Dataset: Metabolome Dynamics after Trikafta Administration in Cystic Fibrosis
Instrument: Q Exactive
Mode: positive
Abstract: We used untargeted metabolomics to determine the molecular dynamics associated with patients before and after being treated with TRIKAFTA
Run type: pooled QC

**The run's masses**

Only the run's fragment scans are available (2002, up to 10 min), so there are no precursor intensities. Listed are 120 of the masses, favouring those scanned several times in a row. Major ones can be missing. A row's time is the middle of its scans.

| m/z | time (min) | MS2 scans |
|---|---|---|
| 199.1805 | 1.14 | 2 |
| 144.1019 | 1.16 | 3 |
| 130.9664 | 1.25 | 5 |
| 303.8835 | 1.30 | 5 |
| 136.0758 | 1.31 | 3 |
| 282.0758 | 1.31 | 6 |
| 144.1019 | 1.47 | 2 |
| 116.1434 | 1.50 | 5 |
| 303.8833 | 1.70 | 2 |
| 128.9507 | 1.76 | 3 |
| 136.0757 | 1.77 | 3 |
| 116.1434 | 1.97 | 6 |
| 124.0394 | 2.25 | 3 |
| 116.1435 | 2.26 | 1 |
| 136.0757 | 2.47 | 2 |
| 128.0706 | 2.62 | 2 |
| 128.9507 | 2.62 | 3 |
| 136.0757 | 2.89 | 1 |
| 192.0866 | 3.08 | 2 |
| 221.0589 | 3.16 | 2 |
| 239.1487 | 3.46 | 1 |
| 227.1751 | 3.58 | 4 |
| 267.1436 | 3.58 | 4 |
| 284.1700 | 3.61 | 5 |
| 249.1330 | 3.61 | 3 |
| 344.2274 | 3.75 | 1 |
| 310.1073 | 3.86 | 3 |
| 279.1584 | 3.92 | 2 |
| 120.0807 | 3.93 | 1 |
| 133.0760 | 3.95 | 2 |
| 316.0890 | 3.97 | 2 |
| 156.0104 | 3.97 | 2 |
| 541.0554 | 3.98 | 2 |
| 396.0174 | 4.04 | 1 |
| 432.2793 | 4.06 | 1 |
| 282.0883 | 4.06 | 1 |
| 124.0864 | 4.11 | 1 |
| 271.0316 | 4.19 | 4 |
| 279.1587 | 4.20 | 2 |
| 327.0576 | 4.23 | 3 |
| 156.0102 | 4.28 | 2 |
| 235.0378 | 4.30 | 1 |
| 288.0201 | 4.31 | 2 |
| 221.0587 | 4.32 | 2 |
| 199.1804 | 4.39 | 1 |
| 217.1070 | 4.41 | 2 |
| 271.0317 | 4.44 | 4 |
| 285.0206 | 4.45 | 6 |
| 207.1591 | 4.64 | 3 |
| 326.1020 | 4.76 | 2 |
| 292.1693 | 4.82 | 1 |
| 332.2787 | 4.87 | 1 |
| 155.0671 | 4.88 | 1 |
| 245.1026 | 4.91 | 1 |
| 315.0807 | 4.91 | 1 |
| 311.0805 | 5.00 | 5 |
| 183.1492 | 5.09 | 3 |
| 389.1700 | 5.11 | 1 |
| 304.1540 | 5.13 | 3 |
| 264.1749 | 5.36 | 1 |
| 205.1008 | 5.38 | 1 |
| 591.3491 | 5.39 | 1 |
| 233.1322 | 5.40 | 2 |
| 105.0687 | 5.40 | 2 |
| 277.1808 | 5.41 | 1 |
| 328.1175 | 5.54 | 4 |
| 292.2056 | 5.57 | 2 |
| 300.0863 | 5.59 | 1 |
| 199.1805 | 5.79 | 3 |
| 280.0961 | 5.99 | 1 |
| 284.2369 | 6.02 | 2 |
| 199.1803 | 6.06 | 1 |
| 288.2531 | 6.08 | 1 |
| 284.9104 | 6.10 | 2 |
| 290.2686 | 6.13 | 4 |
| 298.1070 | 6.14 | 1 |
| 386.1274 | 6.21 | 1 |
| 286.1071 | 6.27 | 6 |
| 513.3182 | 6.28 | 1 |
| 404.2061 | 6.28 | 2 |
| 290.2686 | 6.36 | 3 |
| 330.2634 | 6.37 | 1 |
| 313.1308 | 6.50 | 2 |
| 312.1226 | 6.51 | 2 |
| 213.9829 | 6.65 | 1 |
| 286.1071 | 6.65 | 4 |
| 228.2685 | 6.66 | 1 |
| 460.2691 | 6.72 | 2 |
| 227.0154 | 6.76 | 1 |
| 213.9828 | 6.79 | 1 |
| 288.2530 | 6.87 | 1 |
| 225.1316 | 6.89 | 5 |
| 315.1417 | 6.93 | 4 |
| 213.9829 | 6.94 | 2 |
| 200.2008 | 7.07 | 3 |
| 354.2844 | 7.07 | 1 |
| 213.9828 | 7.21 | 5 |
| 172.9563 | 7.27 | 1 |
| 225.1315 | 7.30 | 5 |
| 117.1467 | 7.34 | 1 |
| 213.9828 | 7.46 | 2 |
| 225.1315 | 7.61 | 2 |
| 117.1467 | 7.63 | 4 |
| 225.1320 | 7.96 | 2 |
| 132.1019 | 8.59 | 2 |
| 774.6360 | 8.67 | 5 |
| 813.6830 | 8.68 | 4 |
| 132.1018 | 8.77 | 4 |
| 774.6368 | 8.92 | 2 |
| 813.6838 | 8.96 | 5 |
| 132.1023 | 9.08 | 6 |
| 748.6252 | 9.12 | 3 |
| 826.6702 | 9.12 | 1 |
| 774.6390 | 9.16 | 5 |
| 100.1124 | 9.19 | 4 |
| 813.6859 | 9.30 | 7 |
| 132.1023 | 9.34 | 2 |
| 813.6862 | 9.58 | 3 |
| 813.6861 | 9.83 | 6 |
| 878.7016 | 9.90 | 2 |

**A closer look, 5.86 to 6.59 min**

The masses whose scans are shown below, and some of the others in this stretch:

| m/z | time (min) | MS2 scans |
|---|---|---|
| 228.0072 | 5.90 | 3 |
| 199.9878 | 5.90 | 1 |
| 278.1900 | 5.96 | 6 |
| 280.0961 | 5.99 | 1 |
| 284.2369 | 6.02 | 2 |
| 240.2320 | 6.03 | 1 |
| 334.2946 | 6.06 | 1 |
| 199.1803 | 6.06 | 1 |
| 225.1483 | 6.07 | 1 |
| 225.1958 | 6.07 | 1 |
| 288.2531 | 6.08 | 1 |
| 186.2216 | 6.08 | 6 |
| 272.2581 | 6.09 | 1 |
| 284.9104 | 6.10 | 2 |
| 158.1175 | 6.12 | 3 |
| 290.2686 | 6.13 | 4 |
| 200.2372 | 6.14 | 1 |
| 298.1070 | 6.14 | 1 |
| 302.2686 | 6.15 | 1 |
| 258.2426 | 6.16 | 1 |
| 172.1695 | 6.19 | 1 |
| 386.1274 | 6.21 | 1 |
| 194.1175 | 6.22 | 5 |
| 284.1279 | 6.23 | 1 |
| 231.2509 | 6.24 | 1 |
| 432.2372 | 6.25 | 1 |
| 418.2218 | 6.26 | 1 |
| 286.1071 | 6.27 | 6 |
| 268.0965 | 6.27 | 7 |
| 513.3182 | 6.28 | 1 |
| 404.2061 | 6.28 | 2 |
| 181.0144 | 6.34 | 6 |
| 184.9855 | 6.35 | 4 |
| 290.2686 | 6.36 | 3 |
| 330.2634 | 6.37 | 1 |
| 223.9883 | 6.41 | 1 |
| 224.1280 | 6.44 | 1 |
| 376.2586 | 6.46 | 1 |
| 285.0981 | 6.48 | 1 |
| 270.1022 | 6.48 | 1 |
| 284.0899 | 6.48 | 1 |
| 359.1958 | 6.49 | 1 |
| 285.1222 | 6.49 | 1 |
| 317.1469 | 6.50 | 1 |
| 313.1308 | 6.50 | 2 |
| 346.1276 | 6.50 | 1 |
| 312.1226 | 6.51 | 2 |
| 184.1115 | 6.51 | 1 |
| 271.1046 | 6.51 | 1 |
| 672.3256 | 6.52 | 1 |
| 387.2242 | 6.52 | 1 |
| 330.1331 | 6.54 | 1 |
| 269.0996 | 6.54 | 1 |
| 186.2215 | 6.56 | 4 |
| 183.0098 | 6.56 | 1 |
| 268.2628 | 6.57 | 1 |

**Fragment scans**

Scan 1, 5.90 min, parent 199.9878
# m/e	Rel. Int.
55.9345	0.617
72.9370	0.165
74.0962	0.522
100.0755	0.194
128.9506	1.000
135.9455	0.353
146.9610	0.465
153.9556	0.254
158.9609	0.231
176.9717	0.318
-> Reads as inorganic or metal-containing ion.

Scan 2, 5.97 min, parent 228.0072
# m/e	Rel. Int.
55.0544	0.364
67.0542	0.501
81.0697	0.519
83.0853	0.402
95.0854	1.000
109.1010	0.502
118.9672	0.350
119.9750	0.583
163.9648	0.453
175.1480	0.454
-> Reads as inorganic or metal-containing ion. This scan alone may not settle the call.

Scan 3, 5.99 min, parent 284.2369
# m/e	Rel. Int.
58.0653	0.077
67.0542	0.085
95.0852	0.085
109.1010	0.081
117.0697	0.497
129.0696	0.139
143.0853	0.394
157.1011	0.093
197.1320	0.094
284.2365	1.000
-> Ion C20H30N+, likely [M+H]+ of C20H29N; structure open.
Annotated peaks: 58.0653 C3H8N+; 67.0542 C5H7+; 95.0852 C7H11+ (C13H19N lost); 109.1010 C8H13+ (C12H17N lost); 117.0697 C9H9+ (C11H21N lost); 129.0696 C10H9+ (C10H21N lost); 143.0853 C11H11+ (C9H19N lost); 157.1011 C12H13+ (C8H17N lost); 197.1320 C15H17+ (C5H13N lost); 284.2365 C20H30N+ precursor
Possible structures for C20H29N [M+H]+ (probability): CN(C)CCC=C1c2ccccc2CCC2CCCCC12: 28%; not listed: 72%

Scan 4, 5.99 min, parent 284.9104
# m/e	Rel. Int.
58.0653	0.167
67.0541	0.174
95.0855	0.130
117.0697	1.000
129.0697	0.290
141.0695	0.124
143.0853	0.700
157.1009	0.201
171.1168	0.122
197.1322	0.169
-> By mass alone: 67.0541 C5H7+, 58.0653 C3H8N+.

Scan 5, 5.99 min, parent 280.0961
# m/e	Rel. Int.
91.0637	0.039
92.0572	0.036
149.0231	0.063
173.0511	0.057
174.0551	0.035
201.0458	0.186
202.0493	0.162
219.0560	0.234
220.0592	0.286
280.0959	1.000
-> Reads as calcium adduct ion (CaC11H18N3O3+).

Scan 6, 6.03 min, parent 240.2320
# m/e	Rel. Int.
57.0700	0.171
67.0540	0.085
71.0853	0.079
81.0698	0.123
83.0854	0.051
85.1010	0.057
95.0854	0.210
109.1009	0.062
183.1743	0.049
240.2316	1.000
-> Ion formula C15H30NO+; adduct and structure open.
Annotated peaks: 57.0700 C4H9+ (C11H21NO lost); 67.0540 C5H7+ (C10H23NO lost); 71.0853 C5H11+ (C10H19NO lost); 81.0698 C6H9+ (C9H21NO lost); 83.0854 C6H11+ (C9H19NO lost); 85.1010 C6H13+ (C9H17NO lost); 95.0854 C7H11+ (C8H19NO lost); 109.1009 C8H13+ (C7H17NO lost); 183.1743 C12H23O+ (C3H7N lost); 240.2316 C15H30NO+ precursor

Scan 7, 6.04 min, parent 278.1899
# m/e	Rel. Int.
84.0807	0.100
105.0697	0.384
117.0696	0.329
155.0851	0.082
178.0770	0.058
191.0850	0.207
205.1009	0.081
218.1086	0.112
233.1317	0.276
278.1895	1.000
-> Putatively Amitriptyline (C20H23N, [M+H]+): CN(C)CCC=C1c2ccccc2CCc2ccccc21. (Benzenoids / Dibenzocycloheptenes).
Annotated peaks: 84.0807 C5H10N+ (C15H14 lost); 105.0697 C8H9+ (C12H15N lost); 117.0696 C9H9+ (C11H15N lost); 155.0851 C12H11+ (C8H13N lost); 178.0770 C14H10+•; 191.0850 C15H11+ (C5H13N lost); 205.1009 C16H13+ (C4H11N lost); 218.1086 C17H14+•; 233.1317 C18H17+ (C2H7N lost); 278.1895 C20H24N+ precursor

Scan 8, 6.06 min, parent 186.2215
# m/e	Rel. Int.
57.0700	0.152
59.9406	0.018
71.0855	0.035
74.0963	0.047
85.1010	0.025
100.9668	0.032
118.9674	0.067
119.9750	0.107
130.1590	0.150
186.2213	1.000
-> Ion formula C12H28N+; adduct and structure open. Class: Organonitrogen compounds.
Annotated peaks: 57.0700 C4H9+ (C8H19N lost); 71.0855 C5H11+ (C7H17N lost); 74.0963 C4H12N+ (C8H16 lost); 85.1010 C6H13+ (C6H15N lost); 130.1590 C8H20N+ (C4H8 lost); 186.2213 C12H28N+ precursor

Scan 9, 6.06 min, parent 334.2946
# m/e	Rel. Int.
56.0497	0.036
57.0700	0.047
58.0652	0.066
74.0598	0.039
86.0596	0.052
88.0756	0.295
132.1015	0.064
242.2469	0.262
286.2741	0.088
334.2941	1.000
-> Ion formula C18H40NO4+; adduct and structure open. Class: Organonitrogen compounds.
Annotated peaks: 56.0497 C3H6N+; 57.0700 C4H9+; 58.0652 C3H8N+; 74.0598 C3H8NO+; 86.0596 C4H8NO+; 88.0756 C4H10NO+; 132.1015 C6H14NO2+; 242.2469 C15H32NO+ (C3H8O3 lost); 286.2741 C17H36NO2+ (CH4O2 lost); 334.2941 C18H40NO4+ precursor

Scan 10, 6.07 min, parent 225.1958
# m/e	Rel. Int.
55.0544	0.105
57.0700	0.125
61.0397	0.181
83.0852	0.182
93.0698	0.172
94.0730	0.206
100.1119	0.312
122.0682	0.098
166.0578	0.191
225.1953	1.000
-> Dicyclohexylurea, O=C(NC1CCCCC1)NC1CCCCC1; C13H24N2O, [M+H]+. No standard was run. Class: Organic carbonic acids and derivatives.
Annotated peaks: 55.0544 C4H7+ (C9H18N2O lost); 57.0700 C4H9+ (C9H16N2O lost); 83.0852 C6H11+ (C7H14N2O lost); 93.0698 C7H9+ (C6H16N2O lost); 100.1119 C6H14N+ (C7H11NO lost); 225.1953 C13H25N2O+ precursor
Possible structures for C13H24N2O [M+H]+ (probability): Dicyclohexylurea, O=C(NC1CCCCC1)NC1CCCCC1: 92%; not listed: 8%

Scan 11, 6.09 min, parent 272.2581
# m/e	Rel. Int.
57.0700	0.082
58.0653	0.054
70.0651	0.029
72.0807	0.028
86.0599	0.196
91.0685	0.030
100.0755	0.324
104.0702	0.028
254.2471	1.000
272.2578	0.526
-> Ion formula C16H34NO2+; adduct and structure open.
Annotated peaks: 57.0700 C4H9+; 58.0653 C3H8N+; 86.0599 C4H8NO+ (C12H26O lost); 100.0755 C5H10NO+ (C11H24O lost); 254.2471 C16H32NO+ (H2O lost); 272.2578 C16H34NO2+ precursor

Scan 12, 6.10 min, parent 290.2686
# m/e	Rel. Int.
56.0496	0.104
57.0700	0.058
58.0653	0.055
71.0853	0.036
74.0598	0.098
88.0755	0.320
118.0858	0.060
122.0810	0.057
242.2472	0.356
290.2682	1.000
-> Ion formula C16H36NO3+; adduct and structure open. Class: Organonitrogen compounds.
Annotated peaks: 56.0496 C3H6N+; 57.0700 C4H9+; 58.0653 C3H8N+; 71.0853 C5H11+; 74.0598 C3H8NO+; 88.0755 C4H10NO+; 118.0858 C5H12NO2+ (C11H24O lost); 122.0810 C4H12NO3+ (C12H24 lost); 242.2472 C15H32NO+ (CH4O2 lost); 290.2682 C16H36NO3+ precursor

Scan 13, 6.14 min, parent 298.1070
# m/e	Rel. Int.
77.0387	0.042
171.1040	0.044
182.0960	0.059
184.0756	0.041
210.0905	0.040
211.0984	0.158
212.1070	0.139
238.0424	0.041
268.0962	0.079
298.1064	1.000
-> Ion formula probably C17H16NO4+.
Annotated peaks: 77.0387 C6H5+; 171.1040 C12H13N+•; 182.0960 C13H12N+ (C4H4O4 lost); 184.0756 C12H10NO+ (C5H6O3 lost); 210.0905 C14H12NO+ (C3H4O3 lost); 211.0984 C14H13NO+•; 212.1070 C14H14NO+ (C3H2O3 lost); 268.0962 C16H14NO3+ (CH2O lost); 298.1064 C17H16NO4+ precursor

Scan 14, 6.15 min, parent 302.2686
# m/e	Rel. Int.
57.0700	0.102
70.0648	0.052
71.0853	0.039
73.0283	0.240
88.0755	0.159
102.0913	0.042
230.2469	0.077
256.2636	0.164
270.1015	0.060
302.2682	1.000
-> Ion C17H36NO3+, likely [M+H]+ of C17H35NO3; structure open.
Annotated peaks: 57.0700 C4H9+; 70.0648 C4H8N+; 71.0853 C5H11+; 73.0283 C3H5O2+; 88.0755 C4H10NO+; 102.0913 C5H12NO+; 230.2469 C14H32NO+ (C3H4O2 lost); 256.2636 C16H34NO+ (CH2O2 lost); 302.2682 C17H36NO3+ precursor

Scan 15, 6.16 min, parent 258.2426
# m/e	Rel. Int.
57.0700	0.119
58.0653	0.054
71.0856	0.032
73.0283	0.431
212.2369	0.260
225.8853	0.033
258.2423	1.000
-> Ion C15H32NO2+, likely [M+H]+ of C15H31NO2; structure open. Class: Carboxylic acids and derivatives.
Annotated peaks: 57.0700 C4H9+; 58.0653 C3H8N+; 71.0856 C5H11+ (C10H21NO2 lost); 73.0283 C3H5O2+ (C12H27N lost); 212.2369 C14H30N+ (CH2O2 lost); 258.2423 C15H32NO2+ precursor

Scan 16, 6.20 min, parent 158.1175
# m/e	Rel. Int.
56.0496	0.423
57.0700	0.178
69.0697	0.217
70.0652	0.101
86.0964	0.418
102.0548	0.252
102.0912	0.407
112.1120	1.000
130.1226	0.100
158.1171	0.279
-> Ion C8H16NO2+, likely [M+H]+ of C8H15NO2; structure open.
Annotated peaks: 56.0496 C3H6N+ (C5H10O2 lost); 57.0700 C4H9+ (C4H7NO2 lost); 69.0697 C5H9+ (C3H7NO2 lost); 70.0652 C4H8N+ (C4H8O2 lost); 86.0964 C5H12N+ (C3H4O2 lost); 102.0548 C4H8NO2+ (C4H8 lost); 102.0912 C5H12NO+ (C3H4O lost); 112.1120 C7H14N+ (CH2O2 lost); 130.1226 C7H16NO+ (CO lost); 158.1171 C8H16NO2+ precursor
Possible structures for C8H15NO2 [M+H]+ (probability): 2-(ethenylamino)-4-methylpentanoic acid, C=CNC(CC(C)C)C(=O)O: 12%; 2-methyl-4-(2-methylpropyl)-1,3-oxazolidin-5-one, CC(C)CC1NC(C)OC1=O: 4%; not listed: 84%

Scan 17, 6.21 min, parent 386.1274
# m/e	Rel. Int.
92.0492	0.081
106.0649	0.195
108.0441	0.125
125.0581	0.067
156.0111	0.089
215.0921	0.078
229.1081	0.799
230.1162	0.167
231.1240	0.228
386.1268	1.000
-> Ion C18H20N5O3S+, likely [M+H]+ of C18H19N5O3S; structure open.
Annotated peaks: 92.0492 C6H6N+; 106.0649 C7H8N+; 108.0441 C6H6NO+; 156.0111 C6H6NO2S+; 215.0921 C11H11N4O+ (C7H9NO2S lost); 229.1081 C12H13N4O+ (C6H7NO2S lost); 230.1162 C12H14N4O+•; 231.1240 C12H15N4O+ (C6H5NO2S lost); 386.1268 C18H20N5O3S+ precursor
Possible structures for C18H19N5O3S [M+H]+ (probability): COc1cc(NS(=O)(=O)c2ccc(N)cc2)nc(N(C)c2ccccc2)n1 (in silico): 10%; not listed: 90%

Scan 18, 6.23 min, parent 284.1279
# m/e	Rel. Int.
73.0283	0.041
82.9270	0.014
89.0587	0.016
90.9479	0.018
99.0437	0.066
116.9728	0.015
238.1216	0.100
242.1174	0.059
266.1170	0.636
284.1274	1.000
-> Ion C17H18NO3+, likely [M+H]+ of C17H17NO3; structure open.
Annotated peaks: 73.0283 C3H5O2+; 99.0437 C5H7O2+ (C12H11NO lost); 238.1216 C16H16NO+ (CH2O2 lost); 242.1174 C15H16NO2+ (C2H2O lost); 266.1170 C17H16NO2+ (H2O lost); 284.1274 C17H18NO3+ precursor
Possible structures for C17H17NO3 [M+H]+ (probability): Coumarin 334, CC(=O)c1cc2cc3c4c(c2oc1=O)CCCN4CCC3: 40%; O=C1CC2c3ccccc3CCN2C2=C1C(=O)C(O)CC2: 11%; O=C1CCC23OC=CC2C2(O)CCCc4cccc(c42)N13: 3%; COc1ccc2c(c1)CCN1C3=C(C(=O)CC3)C(=O)CC21: 3%; not listed: 43%

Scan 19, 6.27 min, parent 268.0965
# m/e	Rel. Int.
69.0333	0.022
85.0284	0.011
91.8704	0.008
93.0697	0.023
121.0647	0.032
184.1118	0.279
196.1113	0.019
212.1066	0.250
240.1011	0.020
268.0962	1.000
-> Ion formula C16H14NO3+; adduct and structure open. Class: Coumarins and derivatives.
Annotated peaks: 69.0333 C4H5O+ (C12H9NO2 lost); 93.0697 C7H9+ (C9H5NO3 lost); 121.0647 C8H9O+ (C8H5NO2 lost); 184.1118 C13H14N+ (C3O3 lost); 196.1113 C14H14N+ (C2O3 lost); 212.1066 C14H14NO+ (C2O2 lost); 240.1011 C15H14NO2+ (CO lost); 268.0962 C16H14NO3+ precursor

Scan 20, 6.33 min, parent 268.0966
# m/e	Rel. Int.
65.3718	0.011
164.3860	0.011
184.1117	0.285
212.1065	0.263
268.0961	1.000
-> Ion formula C16H14NO3+; adduct and structure open.
Annotated peaks: 184.1117 C13H14N+ (C3O3 lost); 212.1065 C14H14NO+ (C2O2 lost); 268.0961 C16H14NO3+ precursor

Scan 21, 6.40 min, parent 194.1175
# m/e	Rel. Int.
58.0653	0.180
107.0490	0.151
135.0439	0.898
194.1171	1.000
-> Tentatively (4-carboxyphenyl)methyl-trimethylazanium, C[N+](C)(C)Cc1ccc(C(=O)O)cc1 (C11H16NO2, [M]+).
Annotated peaks: 58.0653 C3H8N+ (C8H8O2 lost); 107.0490 C7H7O+ (C4H9NO lost); 135.0439 C8H7O2+ (C3H9N lost); 194.1171 C11H16NO2+ precursor
Possible structures for C11H16NO2 [M]+ (probability): (4-carboxyphenyl)methyl-trimethylazanium, C[N+](C)(C)Cc1ccc(C(=O)O)cc1: 58%; (3-carboxyphenyl)methyl-trimethylazanium, C[N+](C)(C)Cc1cccc(C(=O)O)c1: 6%; not listed: 36%

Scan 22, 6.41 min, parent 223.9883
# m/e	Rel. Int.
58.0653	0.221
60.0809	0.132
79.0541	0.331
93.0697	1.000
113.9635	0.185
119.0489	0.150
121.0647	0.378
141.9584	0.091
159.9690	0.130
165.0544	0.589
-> Unknown.

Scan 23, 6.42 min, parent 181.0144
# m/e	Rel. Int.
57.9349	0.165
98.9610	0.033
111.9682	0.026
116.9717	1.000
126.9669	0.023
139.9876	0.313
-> Reads as inorganic or metal-containing ion.

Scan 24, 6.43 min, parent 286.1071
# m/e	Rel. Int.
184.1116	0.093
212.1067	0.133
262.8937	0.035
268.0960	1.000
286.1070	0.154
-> Likely Coumarin 343, O=C(O)c1cc2cc3c4c(c2oc1=O)CCCN4CCC3 (C16H15NO4, [M+H]+). Class: Coumarins and derivatives.
Annotated peaks: 184.1116 C13H14N+ (C3H2O4 lost); 212.1067 C14H14NO+ (C2H2O3 lost); 268.0960 C16H14NO3+ (H2O lost); 286.1070 C16H16NO4+ precursor
Possible structures for C16H15NO4 [M+H]+ (probability): Coumarin 343, O=C(O)c1cc2cc3c4c(c2oc1=O)CCCN4CCC3: 81%; not listed: 19%

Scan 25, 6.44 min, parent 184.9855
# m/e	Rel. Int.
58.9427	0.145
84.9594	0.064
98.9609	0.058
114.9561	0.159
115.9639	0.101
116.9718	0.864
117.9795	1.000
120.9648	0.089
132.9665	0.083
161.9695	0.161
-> Reads as inorganic or metal-containing ion.

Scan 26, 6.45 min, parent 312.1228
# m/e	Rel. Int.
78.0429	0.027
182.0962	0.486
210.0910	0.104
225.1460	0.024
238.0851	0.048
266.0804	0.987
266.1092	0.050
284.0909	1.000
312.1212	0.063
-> The ion is best explained as C18H18NO4+.
Annotated peaks: 182.0962 C13H12N+ (C5H6O4 lost); 210.0910 C14H12NO+ (C4H6O3 lost); 238.0851 C15H12NO2+ (C3H6O2 lost); 266.0804 C16H12NO3+ (C2H6O lost); 284.0909 C16H14NO4+ (C2H4 lost); 312.1212 C18H18NO4+ precursor

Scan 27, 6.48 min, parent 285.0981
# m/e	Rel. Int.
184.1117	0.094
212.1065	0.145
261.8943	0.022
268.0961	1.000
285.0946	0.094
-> Tentative formulas, best first: C14H13N4O3+ 0.20.

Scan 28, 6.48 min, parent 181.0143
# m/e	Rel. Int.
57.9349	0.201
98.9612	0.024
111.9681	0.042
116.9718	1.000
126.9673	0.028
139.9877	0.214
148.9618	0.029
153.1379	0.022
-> Reads as inorganic or metal-containing ion.

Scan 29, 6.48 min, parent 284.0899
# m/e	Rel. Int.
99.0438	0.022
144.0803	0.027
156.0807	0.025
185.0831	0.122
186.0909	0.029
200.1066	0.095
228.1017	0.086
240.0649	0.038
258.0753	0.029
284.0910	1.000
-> By mass alone: 156.0807 C11H10N+, 144.0803 C10H10N+, 99.0438 C5H7O2+.

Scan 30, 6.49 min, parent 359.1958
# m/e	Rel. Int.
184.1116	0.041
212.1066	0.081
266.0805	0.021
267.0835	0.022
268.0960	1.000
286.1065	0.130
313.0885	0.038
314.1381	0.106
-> Ion formula probably C20H27N2O4+. Some main peaks are unassigned, so the spectrum may be mixed.

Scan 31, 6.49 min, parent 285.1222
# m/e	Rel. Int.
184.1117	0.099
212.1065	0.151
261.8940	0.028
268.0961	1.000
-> Tentatively NC(=O)c1cc2cc3c4c(c2oc1=O)CCCN4CCC3 (C16H16N2O3, [M+H]+). Class: Coumarins and derivatives.
Annotated peaks: 184.1117 C13H14N+ (C3H3NO3 lost); 212.1065 C14H14NO+ (C2H3NO2 lost); 268.0961 C16H14NO3+ (NH3 lost)
Possible structures for C16H16N2O3 [M+H]+ (probability): NC(=O)c1cc2cc3c4c(c2oc1=O)CCCN4CCC3: 61%; not listed: 39%

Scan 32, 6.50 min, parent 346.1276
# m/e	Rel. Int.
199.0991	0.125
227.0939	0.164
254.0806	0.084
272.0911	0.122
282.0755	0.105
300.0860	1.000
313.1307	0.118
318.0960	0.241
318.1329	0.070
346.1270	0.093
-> Ion formula probably C18H20NO6+.
Annotated peaks: 199.0991 C13H13NO+•; 227.0939 C14H13NO2+•; 254.0806 C15H12NO3+ (C3H8O3 lost); 272.0911 C15H14NO4+ (C3H6O2 lost); 282.0755 C16H12NO4+; 300.0860 C16H14NO5+ (C2H6O lost); 318.0960 C16H16NO6+ (C2H4 lost); 318.1329 C17H20NO5+ (CO lost); 346.1270 C18H20NO6+ precursor

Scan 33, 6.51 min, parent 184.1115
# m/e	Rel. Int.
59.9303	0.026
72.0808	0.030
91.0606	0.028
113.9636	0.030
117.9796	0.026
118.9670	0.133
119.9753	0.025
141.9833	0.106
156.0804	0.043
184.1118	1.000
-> Ion formula probably C13H14N+. Possibly formed in the source.

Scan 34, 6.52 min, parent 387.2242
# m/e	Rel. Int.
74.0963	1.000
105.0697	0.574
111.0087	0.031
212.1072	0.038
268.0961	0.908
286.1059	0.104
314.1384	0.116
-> By mass alone: 105.0697 C8H9+, 74.0963 C4H12N+.

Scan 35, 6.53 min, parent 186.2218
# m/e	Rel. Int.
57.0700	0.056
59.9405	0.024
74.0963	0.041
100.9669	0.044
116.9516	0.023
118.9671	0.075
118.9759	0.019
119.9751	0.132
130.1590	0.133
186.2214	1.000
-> Ion formula C12H28N+; adduct and structure open.

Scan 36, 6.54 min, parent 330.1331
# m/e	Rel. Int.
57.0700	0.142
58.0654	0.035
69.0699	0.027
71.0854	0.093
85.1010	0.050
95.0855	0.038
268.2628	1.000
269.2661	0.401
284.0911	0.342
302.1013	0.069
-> Precursor loses C2H6O to 284.0911. By mass alone: 71.0854 C5H11+, 57.0700 C4H9+.

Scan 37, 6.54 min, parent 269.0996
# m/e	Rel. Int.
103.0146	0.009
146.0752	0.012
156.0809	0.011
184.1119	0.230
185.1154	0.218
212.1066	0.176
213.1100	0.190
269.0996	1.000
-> Ion formula C16H14NO3+; adduct and structure open. The selected precursor is its M+1 isotope peak.

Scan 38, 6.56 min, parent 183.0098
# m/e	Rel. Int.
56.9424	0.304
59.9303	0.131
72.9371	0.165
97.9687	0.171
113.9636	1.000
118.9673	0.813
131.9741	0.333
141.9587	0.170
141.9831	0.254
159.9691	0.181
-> Reads as inorganic or metal-containing ion.

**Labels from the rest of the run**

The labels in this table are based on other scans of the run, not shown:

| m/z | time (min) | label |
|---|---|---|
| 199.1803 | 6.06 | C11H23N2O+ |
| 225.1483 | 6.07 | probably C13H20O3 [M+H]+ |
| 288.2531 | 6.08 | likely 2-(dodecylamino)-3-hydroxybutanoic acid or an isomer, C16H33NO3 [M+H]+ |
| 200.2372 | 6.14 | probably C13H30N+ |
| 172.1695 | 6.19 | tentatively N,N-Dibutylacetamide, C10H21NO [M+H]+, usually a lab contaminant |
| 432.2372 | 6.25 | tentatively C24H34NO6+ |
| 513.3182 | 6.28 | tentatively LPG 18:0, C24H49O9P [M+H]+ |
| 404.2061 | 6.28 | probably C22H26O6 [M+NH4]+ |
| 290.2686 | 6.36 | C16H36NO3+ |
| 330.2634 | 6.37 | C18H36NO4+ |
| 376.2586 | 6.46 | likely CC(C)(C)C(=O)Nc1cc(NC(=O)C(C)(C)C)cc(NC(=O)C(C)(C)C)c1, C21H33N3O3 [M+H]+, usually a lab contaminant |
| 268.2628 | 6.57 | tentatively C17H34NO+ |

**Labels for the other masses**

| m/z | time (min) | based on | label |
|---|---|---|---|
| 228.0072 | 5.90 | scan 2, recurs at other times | probably an inorganic or metal-containing ion (perhaps background, or a peak's tail) |
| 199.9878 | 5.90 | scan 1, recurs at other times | probably an inorganic or metal-containing ion (perhaps background, or a peak's tail) |
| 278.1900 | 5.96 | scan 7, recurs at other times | putatively Amitriptyline, C20H23N [M+H]+ (perhaps background, or a peak's tail) |
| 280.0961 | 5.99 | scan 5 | probably a calcium adduct ion |
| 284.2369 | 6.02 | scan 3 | probably C20H29N [M+H]+ |
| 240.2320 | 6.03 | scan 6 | C15H30NO+ |
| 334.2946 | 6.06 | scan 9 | C18H40NO4+ |
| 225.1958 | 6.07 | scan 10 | Dicyclohexylurea, C13H24N2O [M+H]+, usually a lab contaminant |
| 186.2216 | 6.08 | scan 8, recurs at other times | C12H28N+ (perhaps background, or a peak's tail) |
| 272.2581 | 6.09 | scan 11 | C16H34NO2+ |
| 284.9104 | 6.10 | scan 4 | unknown |
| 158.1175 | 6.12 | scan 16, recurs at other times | probably C8H15NO2 [M+H]+ (perhaps background, or a peak's tail) |
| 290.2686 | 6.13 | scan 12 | C16H36NO3+ |
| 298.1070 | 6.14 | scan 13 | tentatively C17H16NO4+ |
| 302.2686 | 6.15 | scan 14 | probably C17H35NO3 [M+H]+ |
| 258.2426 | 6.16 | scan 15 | probably C15H31NO2 [M+H]+ |
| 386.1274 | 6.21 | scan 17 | probably C18H19N5O3S [M+H]+ |
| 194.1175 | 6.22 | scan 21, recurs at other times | tentatively (4-carboxyphenyl)methyl-trimethylazanium, C11H16NO2 [M]+, usually a lab contaminant (perhaps background, or a peak's tail) |
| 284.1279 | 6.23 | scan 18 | probably C17H17NO3 [M+H]+ |
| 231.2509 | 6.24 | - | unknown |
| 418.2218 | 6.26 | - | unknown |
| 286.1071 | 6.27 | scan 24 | likely Coumarin 343, C16H15NO4 [M+H]+, usually a lab contaminant |
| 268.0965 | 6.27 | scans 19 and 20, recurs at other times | C16H14NO3+ (perhaps background, or a peak's tail) |
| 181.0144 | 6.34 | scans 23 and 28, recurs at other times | probably an inorganic or metal-containing ion (perhaps background, or a peak's tail) |
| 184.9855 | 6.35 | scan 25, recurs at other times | probably an inorganic or metal-containing ion (perhaps background, or a peak's tail) |
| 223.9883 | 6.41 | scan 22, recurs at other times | unknown (perhaps background, or a peak's tail) |
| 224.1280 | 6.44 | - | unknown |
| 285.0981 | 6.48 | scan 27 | unknown |
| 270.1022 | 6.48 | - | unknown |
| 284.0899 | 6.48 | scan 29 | unknown |
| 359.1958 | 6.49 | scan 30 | tentatively C20H27N2O4+ (the spectrum may be mixed) |
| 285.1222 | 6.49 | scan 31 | tentatively NC(=O)c1cc2cc3c4c(c2oc1=O)CCCN4CCC3, C16H16N2O3 [M+H]+ |
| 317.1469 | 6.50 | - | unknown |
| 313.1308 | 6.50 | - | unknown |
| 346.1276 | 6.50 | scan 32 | tentatively C18H20NO6+ |
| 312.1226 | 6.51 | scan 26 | C18H18NO4+ |
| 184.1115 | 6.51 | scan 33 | tentatively C13H14N+ |
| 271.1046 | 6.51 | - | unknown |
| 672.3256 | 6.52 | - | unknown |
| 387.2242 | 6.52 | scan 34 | unknown |
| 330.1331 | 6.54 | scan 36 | unknown |
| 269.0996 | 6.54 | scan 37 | perhaps an isotope peak of C16H14NO3+ |
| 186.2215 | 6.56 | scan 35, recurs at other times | probably C12H28N+ (perhaps background, or a peak's tail) |
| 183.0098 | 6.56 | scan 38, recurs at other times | probably an inorganic or metal-containing ion (perhaps background, or a peak's tail) |